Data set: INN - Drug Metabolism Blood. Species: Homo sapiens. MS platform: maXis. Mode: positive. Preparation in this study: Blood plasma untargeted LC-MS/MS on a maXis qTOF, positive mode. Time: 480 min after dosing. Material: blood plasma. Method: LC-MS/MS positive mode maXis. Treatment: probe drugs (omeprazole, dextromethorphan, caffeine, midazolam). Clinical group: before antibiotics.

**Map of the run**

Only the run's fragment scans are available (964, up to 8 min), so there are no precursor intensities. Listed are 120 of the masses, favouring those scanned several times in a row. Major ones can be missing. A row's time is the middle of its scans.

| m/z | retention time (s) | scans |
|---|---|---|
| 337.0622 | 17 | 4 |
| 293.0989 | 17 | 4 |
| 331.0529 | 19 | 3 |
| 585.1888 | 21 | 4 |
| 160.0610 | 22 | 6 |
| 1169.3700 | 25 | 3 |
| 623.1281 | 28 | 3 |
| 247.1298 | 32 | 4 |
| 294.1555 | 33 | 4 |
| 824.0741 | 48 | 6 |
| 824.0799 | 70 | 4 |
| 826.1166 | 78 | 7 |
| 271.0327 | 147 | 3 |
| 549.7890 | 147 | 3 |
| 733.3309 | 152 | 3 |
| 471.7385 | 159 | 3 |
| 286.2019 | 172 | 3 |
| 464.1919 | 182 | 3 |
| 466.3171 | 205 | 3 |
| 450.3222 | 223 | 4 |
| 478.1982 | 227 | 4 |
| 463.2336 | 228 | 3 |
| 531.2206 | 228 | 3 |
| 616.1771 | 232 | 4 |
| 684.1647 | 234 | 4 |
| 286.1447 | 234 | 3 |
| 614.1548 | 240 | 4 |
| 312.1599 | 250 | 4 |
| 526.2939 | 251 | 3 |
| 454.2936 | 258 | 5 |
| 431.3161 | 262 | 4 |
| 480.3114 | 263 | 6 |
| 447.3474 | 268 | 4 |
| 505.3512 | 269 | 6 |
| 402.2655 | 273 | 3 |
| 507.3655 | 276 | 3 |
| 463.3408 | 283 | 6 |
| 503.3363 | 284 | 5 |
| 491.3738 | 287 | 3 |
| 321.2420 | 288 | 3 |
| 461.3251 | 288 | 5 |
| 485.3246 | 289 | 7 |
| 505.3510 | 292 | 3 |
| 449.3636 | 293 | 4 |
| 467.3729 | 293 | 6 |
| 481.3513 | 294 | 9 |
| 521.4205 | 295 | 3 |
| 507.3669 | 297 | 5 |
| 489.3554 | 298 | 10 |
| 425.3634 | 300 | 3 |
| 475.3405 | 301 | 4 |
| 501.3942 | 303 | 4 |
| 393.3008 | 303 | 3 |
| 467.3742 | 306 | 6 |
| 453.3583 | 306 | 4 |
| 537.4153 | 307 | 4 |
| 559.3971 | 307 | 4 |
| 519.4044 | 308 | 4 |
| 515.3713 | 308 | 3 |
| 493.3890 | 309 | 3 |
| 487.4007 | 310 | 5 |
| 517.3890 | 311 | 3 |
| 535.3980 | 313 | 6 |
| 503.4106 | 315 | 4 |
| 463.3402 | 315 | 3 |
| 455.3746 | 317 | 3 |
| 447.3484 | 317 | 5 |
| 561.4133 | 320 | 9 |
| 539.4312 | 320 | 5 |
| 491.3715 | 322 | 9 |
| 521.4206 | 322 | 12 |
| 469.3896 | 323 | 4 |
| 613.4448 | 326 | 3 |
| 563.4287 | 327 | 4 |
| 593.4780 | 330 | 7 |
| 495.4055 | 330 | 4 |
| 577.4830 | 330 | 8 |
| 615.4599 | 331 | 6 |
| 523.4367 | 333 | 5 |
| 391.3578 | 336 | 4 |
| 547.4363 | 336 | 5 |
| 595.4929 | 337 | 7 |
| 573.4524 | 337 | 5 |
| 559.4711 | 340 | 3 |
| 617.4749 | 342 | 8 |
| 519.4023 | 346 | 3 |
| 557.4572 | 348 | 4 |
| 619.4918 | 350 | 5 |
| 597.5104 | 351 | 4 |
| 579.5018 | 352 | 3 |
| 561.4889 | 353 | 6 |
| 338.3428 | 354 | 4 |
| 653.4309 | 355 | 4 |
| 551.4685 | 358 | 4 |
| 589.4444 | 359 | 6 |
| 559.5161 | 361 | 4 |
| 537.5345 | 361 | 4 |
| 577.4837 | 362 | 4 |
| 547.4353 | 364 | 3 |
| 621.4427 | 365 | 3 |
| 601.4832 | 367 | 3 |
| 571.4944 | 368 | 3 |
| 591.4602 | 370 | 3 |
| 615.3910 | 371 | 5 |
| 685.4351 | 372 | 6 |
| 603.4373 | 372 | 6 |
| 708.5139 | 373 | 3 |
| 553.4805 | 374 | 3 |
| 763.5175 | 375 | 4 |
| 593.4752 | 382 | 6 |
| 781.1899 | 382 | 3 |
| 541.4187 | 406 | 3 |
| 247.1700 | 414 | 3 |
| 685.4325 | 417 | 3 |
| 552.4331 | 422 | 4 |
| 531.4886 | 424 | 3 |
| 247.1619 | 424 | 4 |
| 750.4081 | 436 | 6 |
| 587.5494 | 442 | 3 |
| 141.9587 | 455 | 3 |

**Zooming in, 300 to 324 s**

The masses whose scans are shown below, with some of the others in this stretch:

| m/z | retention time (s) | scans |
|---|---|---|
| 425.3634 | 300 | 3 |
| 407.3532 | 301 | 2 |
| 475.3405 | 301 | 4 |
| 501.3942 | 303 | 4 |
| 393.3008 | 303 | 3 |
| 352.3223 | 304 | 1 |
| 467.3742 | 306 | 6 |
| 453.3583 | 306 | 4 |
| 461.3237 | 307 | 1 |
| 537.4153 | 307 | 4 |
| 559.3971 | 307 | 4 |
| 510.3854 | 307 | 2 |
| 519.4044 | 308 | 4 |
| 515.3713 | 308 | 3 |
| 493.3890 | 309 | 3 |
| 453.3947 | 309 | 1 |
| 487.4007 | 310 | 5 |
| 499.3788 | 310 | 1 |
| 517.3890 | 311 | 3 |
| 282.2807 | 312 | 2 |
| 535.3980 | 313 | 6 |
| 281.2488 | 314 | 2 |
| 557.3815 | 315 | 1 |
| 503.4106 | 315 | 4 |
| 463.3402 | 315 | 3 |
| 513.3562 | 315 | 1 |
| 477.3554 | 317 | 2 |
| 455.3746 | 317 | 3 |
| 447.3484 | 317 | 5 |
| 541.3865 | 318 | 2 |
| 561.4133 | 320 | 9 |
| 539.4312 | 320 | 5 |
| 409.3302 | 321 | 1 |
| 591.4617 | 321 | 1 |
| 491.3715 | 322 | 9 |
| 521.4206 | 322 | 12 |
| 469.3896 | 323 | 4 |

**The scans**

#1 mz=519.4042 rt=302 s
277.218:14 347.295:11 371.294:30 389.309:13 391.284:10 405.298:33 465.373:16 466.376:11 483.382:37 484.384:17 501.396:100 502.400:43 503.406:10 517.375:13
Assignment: The ion is C32H55O5+. Estimated probability 0.98.
Fragment ions:
  277.218 C18H29O2+
  347.295 C23H39O2+ loss of C9H16O3
  371.294 C25H39O2+ loss of C7H16O3
  389.309 C25H41O3+ loss of C7H14O2
  391.284 C24H39O4+ loss of C8H16O
  405.298 C25H41O4+ loss of C7H14O
  465.373 C32H49O2+ loss of 3 H2O
  483.382 C32H51O3+ loss of 2 H2O
  501.396 C32H53O4+ loss of H2O

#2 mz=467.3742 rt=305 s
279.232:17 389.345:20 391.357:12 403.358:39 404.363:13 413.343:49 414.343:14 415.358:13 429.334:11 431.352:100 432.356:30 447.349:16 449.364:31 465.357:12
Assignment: Ion formula probably C28H51O5+. Estimated probability 0.81.
Fragment ions:
  279.232 C18H31O2+ loss of C10H20O3
  389.345 C26H45O2+ loss of C2H6O3
  391.357 C26H47O2+ loss of C2H4O3
  403.358 C27H47O2+ loss of CH2O2 + H2O
  413.343 C28H45O2+ loss of 3 H2O
  431.352 C28H47O3+ loss of 2 H2O
  449.364 C28H49O4+ loss of H2O

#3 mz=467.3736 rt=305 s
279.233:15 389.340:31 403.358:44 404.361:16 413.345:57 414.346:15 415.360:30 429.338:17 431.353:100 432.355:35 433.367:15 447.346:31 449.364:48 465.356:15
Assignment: Ion formula probably C28H51O5+. Estimated probability 0.79.
Fragment ions:
  279.233 C18H31O2+ loss of C10H20O3
  389.340 C26H45O2+ loss of C2H6O3
  403.358 C27H47O2+ loss of CH2O2 + H2O
  413.345 C28H45O2+ loss of 3 H2O
  431.353 C28H47O3+ loss of 2 H2O
  449.364 C28H49O4+ loss of H2O

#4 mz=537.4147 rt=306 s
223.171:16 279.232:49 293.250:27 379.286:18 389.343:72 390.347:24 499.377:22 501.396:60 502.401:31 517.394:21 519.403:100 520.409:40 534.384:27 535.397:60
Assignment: Likely formula C32H56O6 ([M+H]+, ion C32H57O6+). Estimated probability 0.75.
Fragment ions:
  223.171 C14H23O2+
  279.232 C18H31O2+
  293.250 C19H33O2+
  379.286 C23H39O4+ loss of C9H18O2
  389.343 C26H45O2+ loss of C6H12O4
  501.396 C32H53O4+ loss of 2 H2O
  519.403 C32H55O5+ loss of H2O

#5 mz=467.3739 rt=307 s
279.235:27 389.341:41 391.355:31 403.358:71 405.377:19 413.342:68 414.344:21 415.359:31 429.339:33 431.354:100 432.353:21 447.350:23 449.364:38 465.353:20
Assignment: Ion formula probably C28H51O5+. Estimated probability 0.81.
Fragment ions:
  279.235 C18H31O2+ loss of C10H20O3
  389.341 C26H45O2+ loss of C2H6O3
  391.355 C26H47O2+ loss of C2H4O3
  403.358 C27H47O2+ loss of CH2O2 + H2O
  405.377 C27H49O2+ loss of CH2O3
  413.342 C28H45O2+ loss of 3 H2O
  431.354 C28H47O3+ loss of 2 H2O
  449.364 C28H49O4+ loss of H2O

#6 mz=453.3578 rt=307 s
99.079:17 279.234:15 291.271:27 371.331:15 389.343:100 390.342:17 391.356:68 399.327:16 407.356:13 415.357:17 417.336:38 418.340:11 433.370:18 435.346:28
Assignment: Ion formula probably C27H49O5+. A better scan would help confirm this. Estimated probability 0.82.
Fragment ions:
  99.079 C6H11O+
  279.234 C18H31O2+ loss of C9H18O3
  291.271 C20H35O+ loss of C7H14O4
  371.331 C26H43O+
  389.343 C26H45O2+ loss of CH2O2 + H2O
  391.356 C26H47O2+ loss of CH2O3
  399.327 C27H43O2+ loss of 3 H2O
  407.356 C26H47O3+ loss of CH2O2
  417.336 C27H45O3+ loss of 2 H2O
  435.346 C27H47O4+ loss of H2O

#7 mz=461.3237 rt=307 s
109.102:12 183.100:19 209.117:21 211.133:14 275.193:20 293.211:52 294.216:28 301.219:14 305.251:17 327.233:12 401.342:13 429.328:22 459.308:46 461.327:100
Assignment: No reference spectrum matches. Candidate ion formulas, none certain: C28H45O5+ 0.30. Low-mass fragments fit 109.102 C8H13+.

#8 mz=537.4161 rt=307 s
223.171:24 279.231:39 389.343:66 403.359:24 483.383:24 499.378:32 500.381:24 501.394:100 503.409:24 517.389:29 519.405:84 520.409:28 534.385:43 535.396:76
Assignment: Likely formula C32H56O6 ([M+H]+, ion C32H57O6+). Estimated probability 0.74.
Fragment ions:
  223.171 C14H23O2+
  279.231 C18H31O2+
  389.343 C26H45O2+ loss of C6H12O4
  403.359 C27H47O2+ loss of C5H10O4
  483.383 C32H51O3+ loss of 3 H2O
  501.394 C32H53O4+ loss of 2 H2O
  519.405 C32H55O5+ loss of H2O

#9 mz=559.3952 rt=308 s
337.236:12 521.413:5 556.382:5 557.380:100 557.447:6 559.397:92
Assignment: Comes out with scan 4, and the two masses fit one molecule, C32H56O6, as [M+H]+ there and [M+Na]+ here. So this ion is probably C32H56NaO6+.

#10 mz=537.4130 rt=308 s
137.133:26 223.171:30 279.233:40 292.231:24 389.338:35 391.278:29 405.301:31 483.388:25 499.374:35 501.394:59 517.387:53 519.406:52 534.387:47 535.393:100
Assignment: Likely formula C32H56O6 ([M+H]+, ion C32H57O6+). A better scan would help confirm this. Estimated probability 0.71.
Fragment ions:
  137.133 C10H17+
  223.171 C14H23O2+
  279.233 C18H31O2+
  389.338 C26H45O2+ loss of C6H12O4
  405.301 C25H41O4+ loss of C7H16O2
  483.388 C32H51O3+ loss of 3 H2O
  501.394 C32H53O4+ loss of 2 H2O
  519.406 C32H55O5+ loss of H2O

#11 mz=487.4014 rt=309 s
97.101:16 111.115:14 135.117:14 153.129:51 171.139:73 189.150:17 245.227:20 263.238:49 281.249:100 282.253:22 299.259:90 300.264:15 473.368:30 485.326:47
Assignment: Likely formula C28H54O6 ([M+H]+, ion C28H55O6+). Estimated probability 0.92. Likely class: Fatty Acyls.
Fragment ions:
  97.101 C7H13+
  135.117 C10H15+
  153.129 C10H17O+
  171.139 C10H19O2+
  189.150 C10H21O3+
  245.227 C18H29+
  263.238 C18H31O+
  281.249 C18H33O2+
  299.259 C18H35O3+ loss of C10H20O3

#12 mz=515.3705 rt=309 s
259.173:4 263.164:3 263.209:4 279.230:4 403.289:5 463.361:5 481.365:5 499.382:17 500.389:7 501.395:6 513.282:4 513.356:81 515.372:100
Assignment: Ion formula probably C30H52NaO5+. This ion alone may not settle the call.

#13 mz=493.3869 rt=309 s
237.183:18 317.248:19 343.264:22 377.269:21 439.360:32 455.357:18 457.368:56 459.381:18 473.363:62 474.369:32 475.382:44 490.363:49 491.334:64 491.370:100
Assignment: Ion formula probably C30H53O5+.

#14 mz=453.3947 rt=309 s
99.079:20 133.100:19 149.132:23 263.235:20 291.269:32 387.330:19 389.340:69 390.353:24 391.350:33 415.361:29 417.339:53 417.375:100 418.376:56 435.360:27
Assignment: Ion formula probably C28H53O4+. Estimated probability 0.57.
Fragment ions:
  99.079 C6H11O+
  133.100 C10H13+
  149.132 C11H17+
  263.235 C18H31O+ loss of C10H22O3
  291.269 C20H35O+ loss of C8H18O3
  387.330 C26H43O2+
  389.340 C26H45O2+
  417.375 C28H49O2+ loss of 2 H2O
Possible structures for C28H52O4 [M+H]+ (probability):
  dimethyl hexacos-13-enedioate, COC(=O)CCCCCCCCCCCC=CCCCCCCCCCCCC(=O)OC 14%
  other 86%

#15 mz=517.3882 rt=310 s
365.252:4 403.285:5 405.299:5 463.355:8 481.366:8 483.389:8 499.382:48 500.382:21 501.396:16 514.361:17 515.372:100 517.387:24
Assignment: Ion formula probably C32H53O5+. A better scan would help confirm this.

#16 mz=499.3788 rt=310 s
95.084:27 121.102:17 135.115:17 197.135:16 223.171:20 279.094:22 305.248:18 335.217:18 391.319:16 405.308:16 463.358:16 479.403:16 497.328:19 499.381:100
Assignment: Ion formula probably C32H51O4+. This ion alone may not settle the call.

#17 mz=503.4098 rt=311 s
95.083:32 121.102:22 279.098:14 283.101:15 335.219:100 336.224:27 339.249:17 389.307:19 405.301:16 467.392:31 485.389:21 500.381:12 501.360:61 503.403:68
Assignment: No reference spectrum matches. No confident formula. Neutral losses: 2 H2O to 467.392. Low-mass fragments fit 121.102 C9H13+.

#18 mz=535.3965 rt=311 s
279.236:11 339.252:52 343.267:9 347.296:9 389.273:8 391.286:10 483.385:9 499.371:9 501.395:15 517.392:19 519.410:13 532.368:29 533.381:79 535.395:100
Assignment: Ion formula probably C32H55O6+. A better scan would help confirm this.

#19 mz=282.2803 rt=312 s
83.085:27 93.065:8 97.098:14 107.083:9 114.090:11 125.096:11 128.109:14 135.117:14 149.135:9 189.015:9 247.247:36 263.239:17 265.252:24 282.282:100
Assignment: The ion is C18H36NO+.

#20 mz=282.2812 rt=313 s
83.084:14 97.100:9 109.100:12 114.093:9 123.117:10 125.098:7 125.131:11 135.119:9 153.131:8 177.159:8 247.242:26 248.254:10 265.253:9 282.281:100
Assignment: The ion is C18H36NO+. Estimated probability 0.91.
Fragment ions:
  83.084 C6H11+ loss of C12H25NO
  97.100 C7H13+ loss of C11H23NO
  109.100 C8H13+ loss of C10H23NO
  114.093 C6H12NO+ loss of C12H24
  123.117 C9H15+ loss of C9H21NO
  125.131 C9H17+ loss of C9H19NO
  247.242 C18H31+ loss of H2O + NH3
  265.253 C18H33O+ loss of NH3
  282.281 C18H36NO+ (precursor)

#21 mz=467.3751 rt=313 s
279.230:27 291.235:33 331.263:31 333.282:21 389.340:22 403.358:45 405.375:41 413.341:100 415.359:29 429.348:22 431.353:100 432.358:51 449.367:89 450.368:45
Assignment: Ion formula probably C28H51O5+. Estimated probability 0.81.
Fragment ions:
  279.230 C18H31O2+ loss of C10H20O3
  291.235 C19H31O2+ loss of C9H20O3
  333.282 C22H37O2+ loss of C6H14O3
  389.340 C26H45O2+ loss of C2H6O3
  403.358 C27H47O2+ loss of CH2O2 + H2O
  405.375 C27H49O2+ loss of CH2O3
  413.341 C28H45O2+ loss of 3 H2O
  431.353 C28H47O3+ loss of 2 H2O
  449.367 C28H49O4+ loss of H2O

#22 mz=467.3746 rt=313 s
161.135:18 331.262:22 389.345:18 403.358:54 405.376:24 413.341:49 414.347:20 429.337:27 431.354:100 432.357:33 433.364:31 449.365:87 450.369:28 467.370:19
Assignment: Ion formula probably C28H51O5+. Estimated probability 0.61.
Fragment ions:
  389.345 C26H45O2+ loss of C2H6O3
  403.358 C27H47O2+ loss of CH2O2 + H2O
  405.376 C27H49O2+ loss of CH2O3
  413.341 C28H45O2+ loss of 3 H2O
  431.354 C28H47O3+ loss of 2 H2O
  449.365 C28H49O4+ loss of H2O
  467.370 C28H51O5+ (precursor)

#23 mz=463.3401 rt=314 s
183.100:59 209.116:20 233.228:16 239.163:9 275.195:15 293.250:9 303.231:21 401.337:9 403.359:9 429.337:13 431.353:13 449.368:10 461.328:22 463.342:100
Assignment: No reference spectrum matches. Candidate ion formulas, none certain: C28H47O5+ 0.53. If C28H47O5+: assigned ions: 401.337 C27H45O2+, 303.231 C20H31O2+, 293.250 C19H33O2+, 239.163 C14H23O3+, 233.228 C17H29+, 209.116 C12H17O3+, 183.100 C10H15O3+.

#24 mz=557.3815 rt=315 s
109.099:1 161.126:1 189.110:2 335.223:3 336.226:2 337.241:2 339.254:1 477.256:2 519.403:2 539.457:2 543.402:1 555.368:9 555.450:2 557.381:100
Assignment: Ion formula probably C32H54NaO6+. This ion alone may not settle the call.

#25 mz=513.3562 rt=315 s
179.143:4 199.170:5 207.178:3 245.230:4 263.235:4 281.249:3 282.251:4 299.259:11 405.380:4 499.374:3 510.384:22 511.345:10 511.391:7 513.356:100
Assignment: Ion formula probably C30H50NaO5+. This ion alone may not settle the call.

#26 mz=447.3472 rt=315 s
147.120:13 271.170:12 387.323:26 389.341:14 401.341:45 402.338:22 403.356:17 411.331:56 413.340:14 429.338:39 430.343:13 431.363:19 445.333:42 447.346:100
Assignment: Ion formula probably C28H47O4+. Estimated probability 0.83.
Fragment ions:
  387.323 C26H43O2+ loss of C2H4O2
  389.341 C26H45O2+ loss of C2H2O2
  401.341 C27H45O2+ loss of CH2O2
  403.356 C27H47O2+ loss of CO2
  411.331 C28H43O2+ loss of 2 H2O
  429.338 C28H45O3+ loss of H2O
  447.346 C28H47O4+ (precursor)

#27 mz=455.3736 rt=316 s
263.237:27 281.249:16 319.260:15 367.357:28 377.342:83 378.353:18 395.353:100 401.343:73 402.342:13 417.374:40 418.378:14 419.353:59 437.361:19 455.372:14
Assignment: Likely formula C27H50O5 ([M+H]+, ion C27H51O5+). Estimated probability 0.83.
Fragment ions:
  263.237 C18H31O+ loss of C9H20O4
  281.249 C18H33O2+ loss of C9H18O3
  367.357 C24H47O2+ loss of C3H4O3
  377.342 C25H45O2+ loss of C2H6O3
  395.353 C25H47O3+ loss of C2H4O2
  401.343 C27H45O2+ loss of 3 H2O
  419.353 C27H47O3+ loss of 2 H2O
  437.361 C27H49O4+ loss of H2O
  455.372 C27H51O5+ (precursor)

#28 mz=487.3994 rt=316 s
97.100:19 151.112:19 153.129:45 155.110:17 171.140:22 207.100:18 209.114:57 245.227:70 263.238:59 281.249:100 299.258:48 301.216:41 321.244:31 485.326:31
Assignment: Likely formula C28H54O6 ([M+H]+, ion C28H55O6+). Estimated probability 0.92.
Fragment ions:
  97.100 C7H13+
  151.112 C10H15O+
  171.140 C10H19O2+
  207.100 C12H15O3+
  245.227 C18H29+
  263.238 C18H31O+
  281.249 C18H33O2+
  299.258 C18H35O3+ loss of C10H20O3

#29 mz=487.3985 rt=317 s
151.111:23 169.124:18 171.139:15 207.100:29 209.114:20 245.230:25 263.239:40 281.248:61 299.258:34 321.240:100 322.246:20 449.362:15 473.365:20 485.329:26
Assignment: The ion is C28H55O6+. A better scan would help confirm this.

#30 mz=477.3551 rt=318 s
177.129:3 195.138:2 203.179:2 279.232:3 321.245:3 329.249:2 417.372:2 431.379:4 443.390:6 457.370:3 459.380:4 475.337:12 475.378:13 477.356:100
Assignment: Comes out with scan 27, and together they fit one molecule, C27H50O5, as [M+H]+ there and [M+Na]+ here. From this scan alone: Ion formula probably C29H49O5+. A better scan would help confirm this.

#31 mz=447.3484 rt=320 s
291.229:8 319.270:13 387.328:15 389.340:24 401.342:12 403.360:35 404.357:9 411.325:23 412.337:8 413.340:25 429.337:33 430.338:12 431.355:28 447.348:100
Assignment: The ion is C28H47O4+. Estimated probability 0.92.
Fragment ions:
  291.229 C19H31O2+ loss of C9H16O2
  387.328 C26H43O2+ loss of C2H4O2
  389.340 C26H45O2+ loss of C2H2O2
  401.342 C27H45O2+ loss of CH2O2
  403.360 C27H47O2+ loss of CO2
  411.325 C28H43O2+ loss of 2 H2O
  429.337 C28H45O3+ loss of H2O
  447.348 C28H47O4+ (precursor)

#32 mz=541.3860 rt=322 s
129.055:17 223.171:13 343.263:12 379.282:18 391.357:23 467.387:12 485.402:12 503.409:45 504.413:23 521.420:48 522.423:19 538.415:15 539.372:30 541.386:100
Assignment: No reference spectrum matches. No confident formula. Neutral losses: C2H2O3 to 467.387.

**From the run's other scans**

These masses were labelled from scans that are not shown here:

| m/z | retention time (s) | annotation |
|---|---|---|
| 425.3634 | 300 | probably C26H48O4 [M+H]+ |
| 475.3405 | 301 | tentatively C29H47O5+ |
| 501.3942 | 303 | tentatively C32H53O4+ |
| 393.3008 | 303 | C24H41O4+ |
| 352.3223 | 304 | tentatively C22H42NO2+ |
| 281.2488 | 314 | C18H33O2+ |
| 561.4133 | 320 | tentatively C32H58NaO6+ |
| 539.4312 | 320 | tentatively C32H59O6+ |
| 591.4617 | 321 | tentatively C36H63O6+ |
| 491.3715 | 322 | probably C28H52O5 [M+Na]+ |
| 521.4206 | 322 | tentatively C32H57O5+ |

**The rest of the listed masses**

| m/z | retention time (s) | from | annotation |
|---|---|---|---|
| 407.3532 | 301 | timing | probably [M+H-H2O]+ of the molecule that gives 425.3634 (C26H48O4) |
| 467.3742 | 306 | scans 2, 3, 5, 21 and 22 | tentatively C28H51O5+ |
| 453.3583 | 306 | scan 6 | tentatively C27H49O5+ |
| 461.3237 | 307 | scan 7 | no label |
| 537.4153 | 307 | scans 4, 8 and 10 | probably C32H56O6 [M+H]+ |
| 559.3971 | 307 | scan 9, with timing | probably [M+Na]+ of the molecule that gives 537.4153 (C32H56O6) |
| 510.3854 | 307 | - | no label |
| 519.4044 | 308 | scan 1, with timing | probably [M+H-H2O]+ of the molecule that gives 537.4153 (C32H56O6) |
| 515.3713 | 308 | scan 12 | tentatively C30H52NaO5+ |
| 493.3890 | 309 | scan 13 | tentatively C30H53O5+ |
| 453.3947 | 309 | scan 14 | tentatively C28H53O4+ |
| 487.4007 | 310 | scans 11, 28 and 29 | probably C28H54O6 [M+H]+ |
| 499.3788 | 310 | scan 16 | tentatively C32H51O4+ |
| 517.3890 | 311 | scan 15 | tentatively C32H53O5+ |
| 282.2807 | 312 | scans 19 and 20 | probably C18H36NO+ |
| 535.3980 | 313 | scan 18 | tentatively C32H55O6+ |
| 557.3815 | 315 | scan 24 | tentatively C32H54NaO6+ |
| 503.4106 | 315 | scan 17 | no label |
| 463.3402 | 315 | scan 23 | no label |
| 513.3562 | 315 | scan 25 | tentatively C30H50NaO5+ |
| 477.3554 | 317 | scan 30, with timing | tentatively C29H49O5+, though it may just be [M+Na]+ of the molecule that gives 455.3746 (C27H50O5) |
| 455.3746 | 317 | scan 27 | probably C27H50O5 [M+H]+ |
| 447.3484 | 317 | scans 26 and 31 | tentatively C28H47O4+ |
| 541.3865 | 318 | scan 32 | no label |
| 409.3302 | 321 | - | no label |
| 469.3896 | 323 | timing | probably [M+H]+ of the molecule that gives 491.3715 (C28H52O5) |

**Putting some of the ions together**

- At 300 s, 2 masses probably come from one molecule, C26H48O4: 425.3634 [M+H]+ and 407.3532 [M+H-H2O]+.
- At 307 s, 3 masses probably come from one molecule, C32H56O6: 537.4153 [M+H]+, 559.3971 [M+Na]+ and 519.4044 [M+H-H2O]+.
- At 322 s, 2 masses probably come from one molecule, C28H52O5: 491.3715 [M+Na]+ and 469.3896 [M+H]+.